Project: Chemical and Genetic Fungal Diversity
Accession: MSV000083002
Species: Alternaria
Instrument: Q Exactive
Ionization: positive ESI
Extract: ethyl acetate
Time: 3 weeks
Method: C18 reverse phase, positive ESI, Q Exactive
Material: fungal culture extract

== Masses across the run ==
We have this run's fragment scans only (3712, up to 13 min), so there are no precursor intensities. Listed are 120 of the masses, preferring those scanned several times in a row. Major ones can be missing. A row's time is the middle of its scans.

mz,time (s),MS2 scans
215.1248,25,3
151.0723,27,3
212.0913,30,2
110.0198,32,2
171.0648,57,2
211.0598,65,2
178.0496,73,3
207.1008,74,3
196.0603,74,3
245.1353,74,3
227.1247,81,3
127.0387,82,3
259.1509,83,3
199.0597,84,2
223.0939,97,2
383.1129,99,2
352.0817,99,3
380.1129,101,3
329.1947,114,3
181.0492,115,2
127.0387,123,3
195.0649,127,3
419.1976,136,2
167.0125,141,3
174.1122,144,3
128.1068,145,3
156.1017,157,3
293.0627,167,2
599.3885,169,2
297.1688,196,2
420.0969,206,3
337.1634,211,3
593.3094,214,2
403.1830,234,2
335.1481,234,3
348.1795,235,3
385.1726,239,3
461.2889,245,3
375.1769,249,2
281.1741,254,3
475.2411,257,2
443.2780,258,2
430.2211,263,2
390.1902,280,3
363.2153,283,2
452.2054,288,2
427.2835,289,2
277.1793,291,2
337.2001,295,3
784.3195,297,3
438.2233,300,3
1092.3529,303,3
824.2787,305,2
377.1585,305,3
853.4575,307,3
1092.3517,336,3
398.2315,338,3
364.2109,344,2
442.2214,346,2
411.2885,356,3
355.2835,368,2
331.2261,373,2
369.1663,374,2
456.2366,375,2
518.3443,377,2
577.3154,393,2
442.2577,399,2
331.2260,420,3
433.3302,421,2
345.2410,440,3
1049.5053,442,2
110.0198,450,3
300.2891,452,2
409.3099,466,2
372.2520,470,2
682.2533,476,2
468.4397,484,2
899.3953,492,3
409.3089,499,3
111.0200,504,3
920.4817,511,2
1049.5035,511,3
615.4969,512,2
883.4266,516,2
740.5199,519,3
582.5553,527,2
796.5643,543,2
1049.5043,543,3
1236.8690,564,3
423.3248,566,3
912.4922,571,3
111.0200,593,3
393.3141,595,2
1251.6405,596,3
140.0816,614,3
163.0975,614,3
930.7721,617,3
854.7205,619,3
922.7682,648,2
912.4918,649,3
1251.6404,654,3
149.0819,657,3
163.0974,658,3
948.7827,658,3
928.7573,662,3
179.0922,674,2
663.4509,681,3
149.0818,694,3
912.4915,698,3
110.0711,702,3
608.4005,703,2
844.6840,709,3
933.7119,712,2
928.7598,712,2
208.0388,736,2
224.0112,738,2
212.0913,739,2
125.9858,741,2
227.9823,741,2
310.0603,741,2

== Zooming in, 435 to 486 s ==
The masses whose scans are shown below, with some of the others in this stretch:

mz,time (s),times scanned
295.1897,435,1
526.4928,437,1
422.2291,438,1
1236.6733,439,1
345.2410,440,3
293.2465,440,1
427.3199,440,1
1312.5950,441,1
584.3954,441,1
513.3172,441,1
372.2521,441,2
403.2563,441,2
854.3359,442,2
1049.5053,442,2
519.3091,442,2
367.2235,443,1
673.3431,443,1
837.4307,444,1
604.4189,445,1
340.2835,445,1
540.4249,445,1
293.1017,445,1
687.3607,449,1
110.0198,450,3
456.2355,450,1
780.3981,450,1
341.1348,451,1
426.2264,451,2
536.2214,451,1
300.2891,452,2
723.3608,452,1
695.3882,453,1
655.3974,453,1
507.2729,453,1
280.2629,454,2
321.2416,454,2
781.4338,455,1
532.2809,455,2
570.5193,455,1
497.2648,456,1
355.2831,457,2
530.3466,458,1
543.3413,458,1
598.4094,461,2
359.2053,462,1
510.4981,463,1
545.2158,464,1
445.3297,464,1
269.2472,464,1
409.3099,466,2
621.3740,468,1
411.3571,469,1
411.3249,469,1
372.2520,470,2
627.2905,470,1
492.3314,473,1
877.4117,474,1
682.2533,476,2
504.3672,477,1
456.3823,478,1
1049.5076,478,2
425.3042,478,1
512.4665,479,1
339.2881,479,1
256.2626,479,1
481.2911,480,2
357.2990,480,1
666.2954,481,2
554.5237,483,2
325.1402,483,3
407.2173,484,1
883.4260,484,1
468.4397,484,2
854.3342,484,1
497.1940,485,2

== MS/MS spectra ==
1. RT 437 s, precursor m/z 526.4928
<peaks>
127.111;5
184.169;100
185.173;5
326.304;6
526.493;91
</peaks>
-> Likely formula C31H63N3O3 ([M+H]+, ion C31H64N3O3+).
Assigned peaks: 526.493 C31H64N3O3+ precursor; 326.304 C20H40NO2+; 184.169 C11H22NO+; 127.111 C8H15O+
Ranked candidates for C31H63N3O3 [M+H]+: CCCCCCCC(=O)NCCCNCCCCNC(=O)CCCCCCCCCCCCCCCO (in silico) 6%; CCCCCCCCCCCCCC(O)CC(=O)NCCCCNCCCNC(=O)CCCCCCC (in silico) 4%; other 90%

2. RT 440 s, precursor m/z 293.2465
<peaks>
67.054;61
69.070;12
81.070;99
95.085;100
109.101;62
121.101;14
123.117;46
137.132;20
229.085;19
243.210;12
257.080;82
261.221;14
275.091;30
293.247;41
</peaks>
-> Ion formula C19H33O2+; adduct and structure open.
Assigned peaks: 293.247 C19H33O2+ precursor; 261.221 C18H29O+ (CH4O lost); 243.210 C18H27+; 137.132 C10H17+ (C9H16O2 lost); 123.117 C9H15+ (C10H18O2 lost); 121.101 C9H13+ (C10H20O2 lost); 109.101 C8H13+ (C11H20O2 lost); 95.085 C7H11+ (C12H22O2 lost); 81.070 C6H9+; 69.070 C5H9+; 67.054 C5H7+

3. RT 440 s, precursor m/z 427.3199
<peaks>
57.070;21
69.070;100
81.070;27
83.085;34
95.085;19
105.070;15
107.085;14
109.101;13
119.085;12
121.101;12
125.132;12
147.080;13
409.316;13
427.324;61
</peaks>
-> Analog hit: enoxolone | CC1(C(=O)O)CCC2(C)CCC3(C)C(=CC(=O)C4C5(C)CCC(O)C(C)(C)C5CCC43C)C2C1 | [M+H-H2O]+ | delta -26.0157 | -C2H2. That gives C28H43O3+. Treat the relationship as a lead only.
Assigned peaks: 427.324 C28H43O3+ precursor; 121.101 C9H13+; 119.085 C9H11+; 109.101 C8H13+; 107.085 C8H11+; 105.070 C8H9+; 95.085 C7H11+; 83.085 C6H11+; 81.070 C6H9+; 69.070 C5H9+; 57.070 C4H9+

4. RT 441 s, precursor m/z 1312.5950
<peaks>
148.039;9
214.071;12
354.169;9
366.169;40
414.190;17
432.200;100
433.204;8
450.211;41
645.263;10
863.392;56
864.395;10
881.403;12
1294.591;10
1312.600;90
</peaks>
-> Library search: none. No formula scored well.

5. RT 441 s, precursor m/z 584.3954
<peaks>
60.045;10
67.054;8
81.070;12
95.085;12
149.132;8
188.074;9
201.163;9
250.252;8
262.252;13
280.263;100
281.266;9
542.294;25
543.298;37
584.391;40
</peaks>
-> Ion formula C35H54NO6+; adduct and structure open.
Assigned peaks: 584.391 C35H54NO6+ precursor; 280.263 C18H34NO+; 262.252 C18H32N+; 250.252 C17H32N+; 201.163 C15H21+; 149.132 C11H17+; 95.085 C7H11+; 81.070 C6H9+; 67.054 C5H7+; 60.045 C2H6NO+

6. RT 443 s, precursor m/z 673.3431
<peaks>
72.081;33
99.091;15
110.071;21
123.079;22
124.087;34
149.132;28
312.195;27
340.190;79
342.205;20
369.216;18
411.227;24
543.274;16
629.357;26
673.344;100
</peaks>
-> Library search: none. No formula scored well. Fragments with one fitting formula: 149.132 C11H17+, 124.087 C6H10N3+, 110.071 C5H8N3+, 99.091 C5H11N2+, 72.081 C4H10N+.

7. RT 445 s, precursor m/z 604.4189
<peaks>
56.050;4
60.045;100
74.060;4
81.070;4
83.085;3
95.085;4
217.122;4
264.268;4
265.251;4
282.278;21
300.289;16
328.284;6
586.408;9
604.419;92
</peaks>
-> Best ion formula, uncertain: C35H58NO7+.
Assigned peaks: 604.419 C35H58NO7+ precursor; 586.408 C35H56NO6+ (H2O lost); 328.284 C19H38NO3+; 300.289 C18H38NO2+; 282.278 C18H36NO+; 265.251 C18H33O+; 95.085 C7H11+; 60.045 C2H6NO+; 56.050 C3H6N+

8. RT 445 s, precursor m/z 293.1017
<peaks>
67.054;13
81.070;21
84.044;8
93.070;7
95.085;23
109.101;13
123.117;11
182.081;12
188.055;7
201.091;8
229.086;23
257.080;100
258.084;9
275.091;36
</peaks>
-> Tentatively Altenuene, COc1cc(O)c2c(c1)C1=CC(O)C(O)CC1(C)OC2=O or a related isomer (C15H16O6, [M+H]+).
Assigned peaks: 275.091 C15H15O5+ (H2O lost); 257.080 C15H13O4+ (2 H2O lost); 229.086 C14H13O3+ (CH2O2 + H2O lost); 201.091 C13H13O2+ (C2H4O4 lost); 109.101 C8H13+ (C7H4O6 lost); 95.085 C7H11+ (C8H6O6 lost); 93.070 C7H9+; 81.070 C6H9+; 67.054 C5H7+
Ranked candidates for C15H16O6 [M+H]+: Altenuene, COc1cc(O)c2c(c1)C1=CC(O)C(O)CC1(C)OC2=O 32%; other 68%

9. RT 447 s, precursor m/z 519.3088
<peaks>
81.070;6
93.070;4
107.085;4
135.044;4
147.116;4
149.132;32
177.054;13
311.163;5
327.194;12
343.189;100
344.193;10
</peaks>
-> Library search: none. Ranked ion formulas (unconfirmed): C33H43O5+ 0.64; C25H47N2O7S+ 0.23. Under C33H43O5+: assigned ions: 343.189 C21H27O4+, 327.194 C21H27O3+, 311.163 C20H23O3+, 177.054 C10H9O3+, 149.132 C11H17+, 147.116 C11H15+, 135.044 C8H7O2+, 81.070 C6H9+.

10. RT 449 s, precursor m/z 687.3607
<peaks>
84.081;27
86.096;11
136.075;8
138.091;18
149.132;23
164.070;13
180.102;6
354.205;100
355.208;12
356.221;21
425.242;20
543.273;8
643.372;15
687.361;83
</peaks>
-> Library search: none. No formula scored well. Precursor loses CO2 to 643.372. Fragments with one fitting formula: 149.132 C11H17+, 138.091 C8H12NO+, 136.075 C8H10NO+, 86.096 C5H12N+, 84.081 C5H10N+.

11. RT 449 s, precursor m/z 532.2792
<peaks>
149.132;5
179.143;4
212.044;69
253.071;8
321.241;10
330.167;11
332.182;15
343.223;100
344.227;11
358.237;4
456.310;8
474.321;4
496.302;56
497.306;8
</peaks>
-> Best ion formula, uncertain: C28H44ClNNaO5+.
Assigned peaks: 496.302 C28H43NNaO5+ (HCl lost); 456.310 C28H42NO4+; 343.223 C20H32NaO3+ (C8H12ClNO2 lost); 332.182 C17H27NNaO4+; 330.167 C17H25NNaO4+; 321.241 C20H33O3+; 212.044 C8H12ClNNaO2+; 179.143 C12H19O+; 149.132 C11H17+

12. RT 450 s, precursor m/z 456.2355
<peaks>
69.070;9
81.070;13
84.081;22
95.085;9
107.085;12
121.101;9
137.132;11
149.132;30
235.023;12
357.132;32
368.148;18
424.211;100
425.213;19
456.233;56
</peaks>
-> Ion formula C24H35NNaO6+; adduct and structure open. A better scan would help confirm this.

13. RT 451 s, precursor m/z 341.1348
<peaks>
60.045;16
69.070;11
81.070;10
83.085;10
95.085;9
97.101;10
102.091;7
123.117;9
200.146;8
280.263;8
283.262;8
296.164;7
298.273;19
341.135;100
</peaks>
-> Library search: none. No formula scored well. Fragments with one fitting formula: 123.117 C9H15+, 102.091 C5H12NO+, 97.101 C7H13+, 95.085 C7H11+, 83.085 C6H11+, 81.070 C6H9+, 69.070 C5H9+, 60.045 C2H6NO+.

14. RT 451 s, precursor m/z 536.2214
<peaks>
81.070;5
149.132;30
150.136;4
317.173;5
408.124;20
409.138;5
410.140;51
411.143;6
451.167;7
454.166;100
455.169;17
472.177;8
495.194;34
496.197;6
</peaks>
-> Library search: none. No formula scored well. Fragments with one fitting formula: 149.132 C11H17+, 81.070 C6H9+.

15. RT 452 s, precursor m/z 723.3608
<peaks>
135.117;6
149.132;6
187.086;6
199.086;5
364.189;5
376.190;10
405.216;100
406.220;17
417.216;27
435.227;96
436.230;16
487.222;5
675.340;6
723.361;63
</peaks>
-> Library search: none. No formula scored well. Fragments with one fitting formula: 149.132 C11H17+, 135.117 C10H15+.

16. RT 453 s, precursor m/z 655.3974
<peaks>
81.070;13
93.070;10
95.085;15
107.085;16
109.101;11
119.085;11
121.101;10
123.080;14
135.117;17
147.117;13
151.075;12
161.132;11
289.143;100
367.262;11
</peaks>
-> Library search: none. Ranked ion formulas (unconfirmed): C42H55O6+ 0.73. The first would be C42H54O6 as [M+H]+. Under C42H55O6+: assigned ions: 367.262 C25H35O2+, 289.143 C17H21O4+, 161.132 C12H17+, 151.075 C9H11O2+, 147.117 C11H15+, 135.117 C10H15+, 123.080 C8H11O+, 121.101 C9H13+, 119.085 C9H11+, 109.101 C8H13+, 107.085 C8H11+, 95.085 C7H11+, 93.070 C7H9+, 81.070 C6H9+.

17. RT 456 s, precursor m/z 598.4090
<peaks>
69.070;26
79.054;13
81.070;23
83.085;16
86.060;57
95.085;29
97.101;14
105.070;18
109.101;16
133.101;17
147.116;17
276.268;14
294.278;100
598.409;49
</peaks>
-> Ion formula C36H56NO6+; adduct and structure open.
Assigned peaks: 598.409 C36H56NO6+ precursor; 294.278 C19H36NO+; 276.268 C19H34N+; 147.116 C11H15+; 133.101 C10H13+; 109.101 C8H13+; 105.070 C8H9+; 97.101 C7H13+; 95.085 C7H11+; 86.060 C4H8NO+; 83.085 C6H11+; 81.070 C6H9+; 79.054 C6H7+; 69.070 C5H9+

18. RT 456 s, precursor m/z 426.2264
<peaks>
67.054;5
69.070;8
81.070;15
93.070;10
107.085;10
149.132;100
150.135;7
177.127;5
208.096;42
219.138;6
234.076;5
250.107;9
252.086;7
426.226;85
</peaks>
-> Ion formula C25H32NO5+; adduct and structure open.
Assigned peaks: 426.226 C25H32NO5+ precursor; 252.086 C12H14NO5+ (C13H18 lost); 250.107 C13H16NO4+ (C12H16O lost); 234.076 C12H12NO4+ (C13H20O lost); 219.138 C14H19O2+; 208.096 C11H14NO3+; 177.127 C12H17O+; 149.132 C11H17+; 107.085 C8H11+; 93.070 C7H9+; 81.070 C6H9+; 69.070 C5H9+; 67.054 C5H7+

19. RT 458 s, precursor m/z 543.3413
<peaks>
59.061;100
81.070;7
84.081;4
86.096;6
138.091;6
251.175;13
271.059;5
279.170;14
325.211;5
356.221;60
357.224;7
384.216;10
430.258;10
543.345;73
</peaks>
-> Ion formula C31H47N2O6+; adduct and structure open. This ion alone may not settle the call.
Assigned peaks: 543.345 C31H47N2O6+ precursor; 430.258 C25H36NO5+ (C6H11NO lost); 384.216 C23H30NO4+ (C8H17NO2 lost); 356.221 C22H30NO3+ (C9H17NO3 lost); 325.211 C17H29N2O4+; 279.170 C15H23N2O3+; 271.059 C15H11O5+; 251.175 C14H23N2O2+; 138.091 C8H12NO+; 86.096 C5H12N+; 84.081 C5H10N+; 81.070 C6H9+; 59.061 C2H7N2+

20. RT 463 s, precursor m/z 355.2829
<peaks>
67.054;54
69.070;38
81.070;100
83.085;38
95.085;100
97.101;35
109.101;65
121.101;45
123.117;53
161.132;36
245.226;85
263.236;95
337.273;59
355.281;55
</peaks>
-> Level 3: C21H38O4 | [M+H]+ | MG 18:2 or isomer.
Assigned peaks: 355.281 C21H39O4+ precursor; 337.273 C21H37O3+ (H2O lost); 263.236 C18H31O+ (C3H8O3 lost); 245.226 C18H29+; 161.132 C12H17+; 123.117 C9H15+; 121.101 C9H13+; 109.101 C8H13+; 97.101 C7H13+; 95.085 C7H11+; 83.085 C6H11+; 81.070 C6H9+

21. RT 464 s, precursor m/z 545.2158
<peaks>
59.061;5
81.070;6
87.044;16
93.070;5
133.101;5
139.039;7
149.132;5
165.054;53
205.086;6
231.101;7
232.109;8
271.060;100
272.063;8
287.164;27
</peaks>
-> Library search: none. Ranked ion formulas (unconfirmed): C32H33O8+ 0.82. Under C32H33O8+: peaks explained: 287.164 C18H23O3+, 271.060 C15H11O5+, 231.101 C14H15O3+, 205.086 C12H13O3+, 165.054 C9H9O3+, 149.132 C11H17+, 139.039 C7H7O3+, 133.101 C10H13+, 93.070 C7H9+, 87.044 C4H7O2+, 81.070 C6H9+.

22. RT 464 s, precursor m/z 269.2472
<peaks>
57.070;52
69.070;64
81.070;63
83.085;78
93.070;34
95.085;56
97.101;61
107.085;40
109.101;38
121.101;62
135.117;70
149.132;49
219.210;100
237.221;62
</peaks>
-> Ion formula C17H33O2+; adduct and structure open.
Assigned peaks: 237.221 C16H29O+ (CH4O lost); 219.210 C16H27+; 135.117 C10H15+; 121.101 C9H13+; 109.101 C8H13+ (C9H20O2 lost); 107.085 C8H11+; 97.101 C7H13+ (C10H20O2 lost); 95.085 C7H11+ (C10H22O2 lost); 93.070 C7H9+; 83.085 C6H11+ (C11H22O2 lost); 81.070 C6H9+ (C11H24O2 lost); 69.070 C5H9+; 57.070 C4H9+
Ranked candidates for C17H34O3 [M+H-H2O]+: methyl 7-hydroxyhexadecanoate, CCCCCCCCCC(O)CCCCCC(=O)OC 7%; methyl 10-hydroxyhexadecanoate, CCCCCCC(O)CCCCCCCCC(=O)OC 7%; methyl 8-hydroxyhexadecanoate, CCCCCCCCC(O)CCCCCCC(=O)OC 6%; methyl 6-hydroxyhexadecanoate, CCCCCCCCCCC(O)CCCCC(=O)OC 5%; methyl 9-hydroxyhexadecanoate, CCCCCCCC(O)CCCCCCCC(=O)OC 3%; other 72%

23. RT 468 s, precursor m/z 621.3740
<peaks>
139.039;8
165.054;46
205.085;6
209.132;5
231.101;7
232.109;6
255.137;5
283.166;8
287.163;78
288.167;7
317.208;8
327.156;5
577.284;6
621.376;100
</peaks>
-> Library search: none. Ranked ion formulas (unconfirmed): C36H54NaO7+ 0.09. Fragments with one fitting formula: 139.039 C7H7O3+.

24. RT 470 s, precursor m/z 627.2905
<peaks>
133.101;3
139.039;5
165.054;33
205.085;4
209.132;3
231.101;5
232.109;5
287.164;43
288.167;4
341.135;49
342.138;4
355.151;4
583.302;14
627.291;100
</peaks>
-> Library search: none. Ranked ion formulas (unconfirmed): C36H44NaO8+ 0.13. Precursor loses CO2 to 583.302. Fragments with one fitting formula: 139.039 C7H7O3+, 133.101 C10H13+.

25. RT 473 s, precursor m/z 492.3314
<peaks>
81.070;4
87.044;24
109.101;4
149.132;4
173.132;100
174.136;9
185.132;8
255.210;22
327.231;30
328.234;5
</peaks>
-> Likely formula C28H42O6 ([M+NH4]+, ion C28H46NO6+).
Assigned peaks: 327.231 C22H31O2+ (C6H15NO4 lost); 255.210 C19H27+; 185.132 C14H17+; 173.132 C13H17+; 149.132 C11H17+; 87.044 C4H7O2+; 81.070 C6H9+
Ranked candidates for C28H42O6 [M+NH4]+: CC(=O)OCCOCCOCCOC(=O)C1(C)CCCC2(C)c3ccc(C(C)C)cc3CCC12 (in silico) 21%; other 79%

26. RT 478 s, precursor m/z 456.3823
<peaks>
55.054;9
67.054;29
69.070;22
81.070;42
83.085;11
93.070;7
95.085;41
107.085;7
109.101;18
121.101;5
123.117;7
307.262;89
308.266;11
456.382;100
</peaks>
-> Best ion formula, uncertain: C30H50NO2+.
Assigned peaks: 456.382 C30H50NO2+ precursor; 307.262 C20H35O2+ (C10H15N lost); 123.117 C9H15+; 121.101 C9H13+; 109.101 C8H13+; 107.085 C8H11+; 95.085 C7H11+; 93.070 C7H9+; 83.085 C6H11+; 81.070 C6H9+; 69.070 C5H9+; 67.054 C5H7+; 55.054 C4H7+

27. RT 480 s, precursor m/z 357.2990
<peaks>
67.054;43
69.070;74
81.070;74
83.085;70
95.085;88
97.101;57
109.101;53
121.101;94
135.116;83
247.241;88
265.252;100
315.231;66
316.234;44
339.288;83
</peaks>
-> [M+H]+ of MG 18:1, C21H40O4.
Assigned peaks: 339.288 C21H39O3+ (H2O lost); 265.252 C18H33O+ (C3H8O3 lost); 247.241 C18H31+; 135.116 C10H15+; 121.101 C9H13+; 109.101 C8H13+; 97.101 C7H13+; 95.085 C7H11+; 83.085 C6H11+; 81.070 C6H9+; 69.070 C5H9+; 67.054 C5H7+

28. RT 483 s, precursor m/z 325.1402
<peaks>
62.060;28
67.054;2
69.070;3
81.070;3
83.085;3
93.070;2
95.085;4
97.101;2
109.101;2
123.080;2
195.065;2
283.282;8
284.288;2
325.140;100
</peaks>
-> Best ion formula, uncertain: C18H22NaO4+. This ion alone may not settle the call.

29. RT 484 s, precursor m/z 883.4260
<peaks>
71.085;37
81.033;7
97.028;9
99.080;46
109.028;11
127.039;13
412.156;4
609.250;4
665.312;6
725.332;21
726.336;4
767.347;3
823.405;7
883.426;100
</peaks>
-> Likely formula C42H68O18 ([M+Na]+, ion C42H68NaO18+). A better scan would help confirm this.
Assigned peaks: 883.426 C42H68NaO18+ precursor; 823.405 C40H64NaO16+ (C2H4O2 lost); 767.347 C36H56NaO16+ (C6H12O2 lost); 725.332 C34H54NaO15+ (C8H14O3 lost); 665.312 C32H50NaO13+; 609.250 C28H42NaO13+; 127.039 C6H7O3+; 109.028 C6H5O2+; 99.080 C6H11O+; 97.028 C5H5O2+; 81.033 C5H5O+; 71.085 C5H11+

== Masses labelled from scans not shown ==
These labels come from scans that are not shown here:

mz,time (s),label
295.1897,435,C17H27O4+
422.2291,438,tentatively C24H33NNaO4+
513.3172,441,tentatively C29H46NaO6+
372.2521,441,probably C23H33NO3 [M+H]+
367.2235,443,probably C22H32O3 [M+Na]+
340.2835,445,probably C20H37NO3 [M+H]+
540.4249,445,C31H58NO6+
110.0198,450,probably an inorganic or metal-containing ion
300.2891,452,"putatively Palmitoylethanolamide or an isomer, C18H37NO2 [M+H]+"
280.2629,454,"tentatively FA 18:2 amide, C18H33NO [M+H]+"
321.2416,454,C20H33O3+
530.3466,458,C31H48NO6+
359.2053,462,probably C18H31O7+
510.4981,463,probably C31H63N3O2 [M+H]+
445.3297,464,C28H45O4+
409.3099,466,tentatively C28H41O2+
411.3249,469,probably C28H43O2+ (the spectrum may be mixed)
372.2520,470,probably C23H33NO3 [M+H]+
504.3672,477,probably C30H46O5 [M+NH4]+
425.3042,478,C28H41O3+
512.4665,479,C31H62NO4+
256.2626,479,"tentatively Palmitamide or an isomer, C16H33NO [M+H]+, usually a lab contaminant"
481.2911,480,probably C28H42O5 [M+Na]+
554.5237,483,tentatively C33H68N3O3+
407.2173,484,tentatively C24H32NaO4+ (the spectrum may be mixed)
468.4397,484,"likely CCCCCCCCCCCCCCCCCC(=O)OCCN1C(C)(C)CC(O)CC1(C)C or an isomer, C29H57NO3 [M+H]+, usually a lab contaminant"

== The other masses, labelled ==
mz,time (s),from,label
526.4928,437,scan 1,probably C31H63N3O3 [M+H]+
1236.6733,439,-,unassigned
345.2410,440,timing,probably [M+H]+ of the molecule that gives 367.2235 (C22H32O3)
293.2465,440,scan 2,C19H33O2+
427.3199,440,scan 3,C28H43O3+
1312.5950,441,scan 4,unassigned
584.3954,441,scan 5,C35H54NO6+
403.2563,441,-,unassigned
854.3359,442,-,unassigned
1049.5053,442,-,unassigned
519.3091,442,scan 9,unassigned
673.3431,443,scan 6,unassigned
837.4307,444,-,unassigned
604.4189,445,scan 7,tentatively C35H58NO7+
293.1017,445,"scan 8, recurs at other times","tentatively Altenuene or an isomer, C15H16O6 [M+H]+ (perhaps background, or a peak's tail)"
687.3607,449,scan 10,unassigned
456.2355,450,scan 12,probably C24H35NNaO6+
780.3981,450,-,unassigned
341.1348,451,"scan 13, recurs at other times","unassigned (perhaps background, or a peak's tail)"
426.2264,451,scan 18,C25H32NO5+
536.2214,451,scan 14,unassigned
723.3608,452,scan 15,unassigned
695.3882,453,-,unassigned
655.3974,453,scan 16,unassigned
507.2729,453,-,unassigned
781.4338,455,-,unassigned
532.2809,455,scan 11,tentatively C28H44ClNNaO5+
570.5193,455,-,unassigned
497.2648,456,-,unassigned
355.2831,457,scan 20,"tentatively MG 18:2 or an isomer, C21H38O4 [M+H]+"
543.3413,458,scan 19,probably C31H47N2O6+
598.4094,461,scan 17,C36H56NO6+
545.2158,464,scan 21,unassigned
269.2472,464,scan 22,C17H33O2+
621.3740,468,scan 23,unassigned
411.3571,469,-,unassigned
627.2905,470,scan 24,unassigned
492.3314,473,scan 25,probably C28H42O6 [M+NH4]+
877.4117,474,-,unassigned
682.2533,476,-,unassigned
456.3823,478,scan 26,tentatively C30H50NO2+
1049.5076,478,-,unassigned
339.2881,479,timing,probably [M+H-H2O]+ of the molecule that gives 357.2990 (MG 18:1)
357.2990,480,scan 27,"MG 18:1, C21H40O4 [M+H]+"
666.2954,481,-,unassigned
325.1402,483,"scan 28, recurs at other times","tentatively C18H22NaO4+ (perhaps background, or a peak's tail)"
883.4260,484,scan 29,probably C42H68O18 [M+Na]+
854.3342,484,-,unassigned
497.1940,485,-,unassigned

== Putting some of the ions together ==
- At 443 s, 2 masses probably come from one molecule, C22H32O3: 367.2235 [M+Na]+ and 345.2410 [M+H]+.
- At 480 s, 2 masses probably come from one molecule, MG 18:1 (C21H40O4): 357.2990 [M+H]+ and 339.2881 [M+H-H2O]+.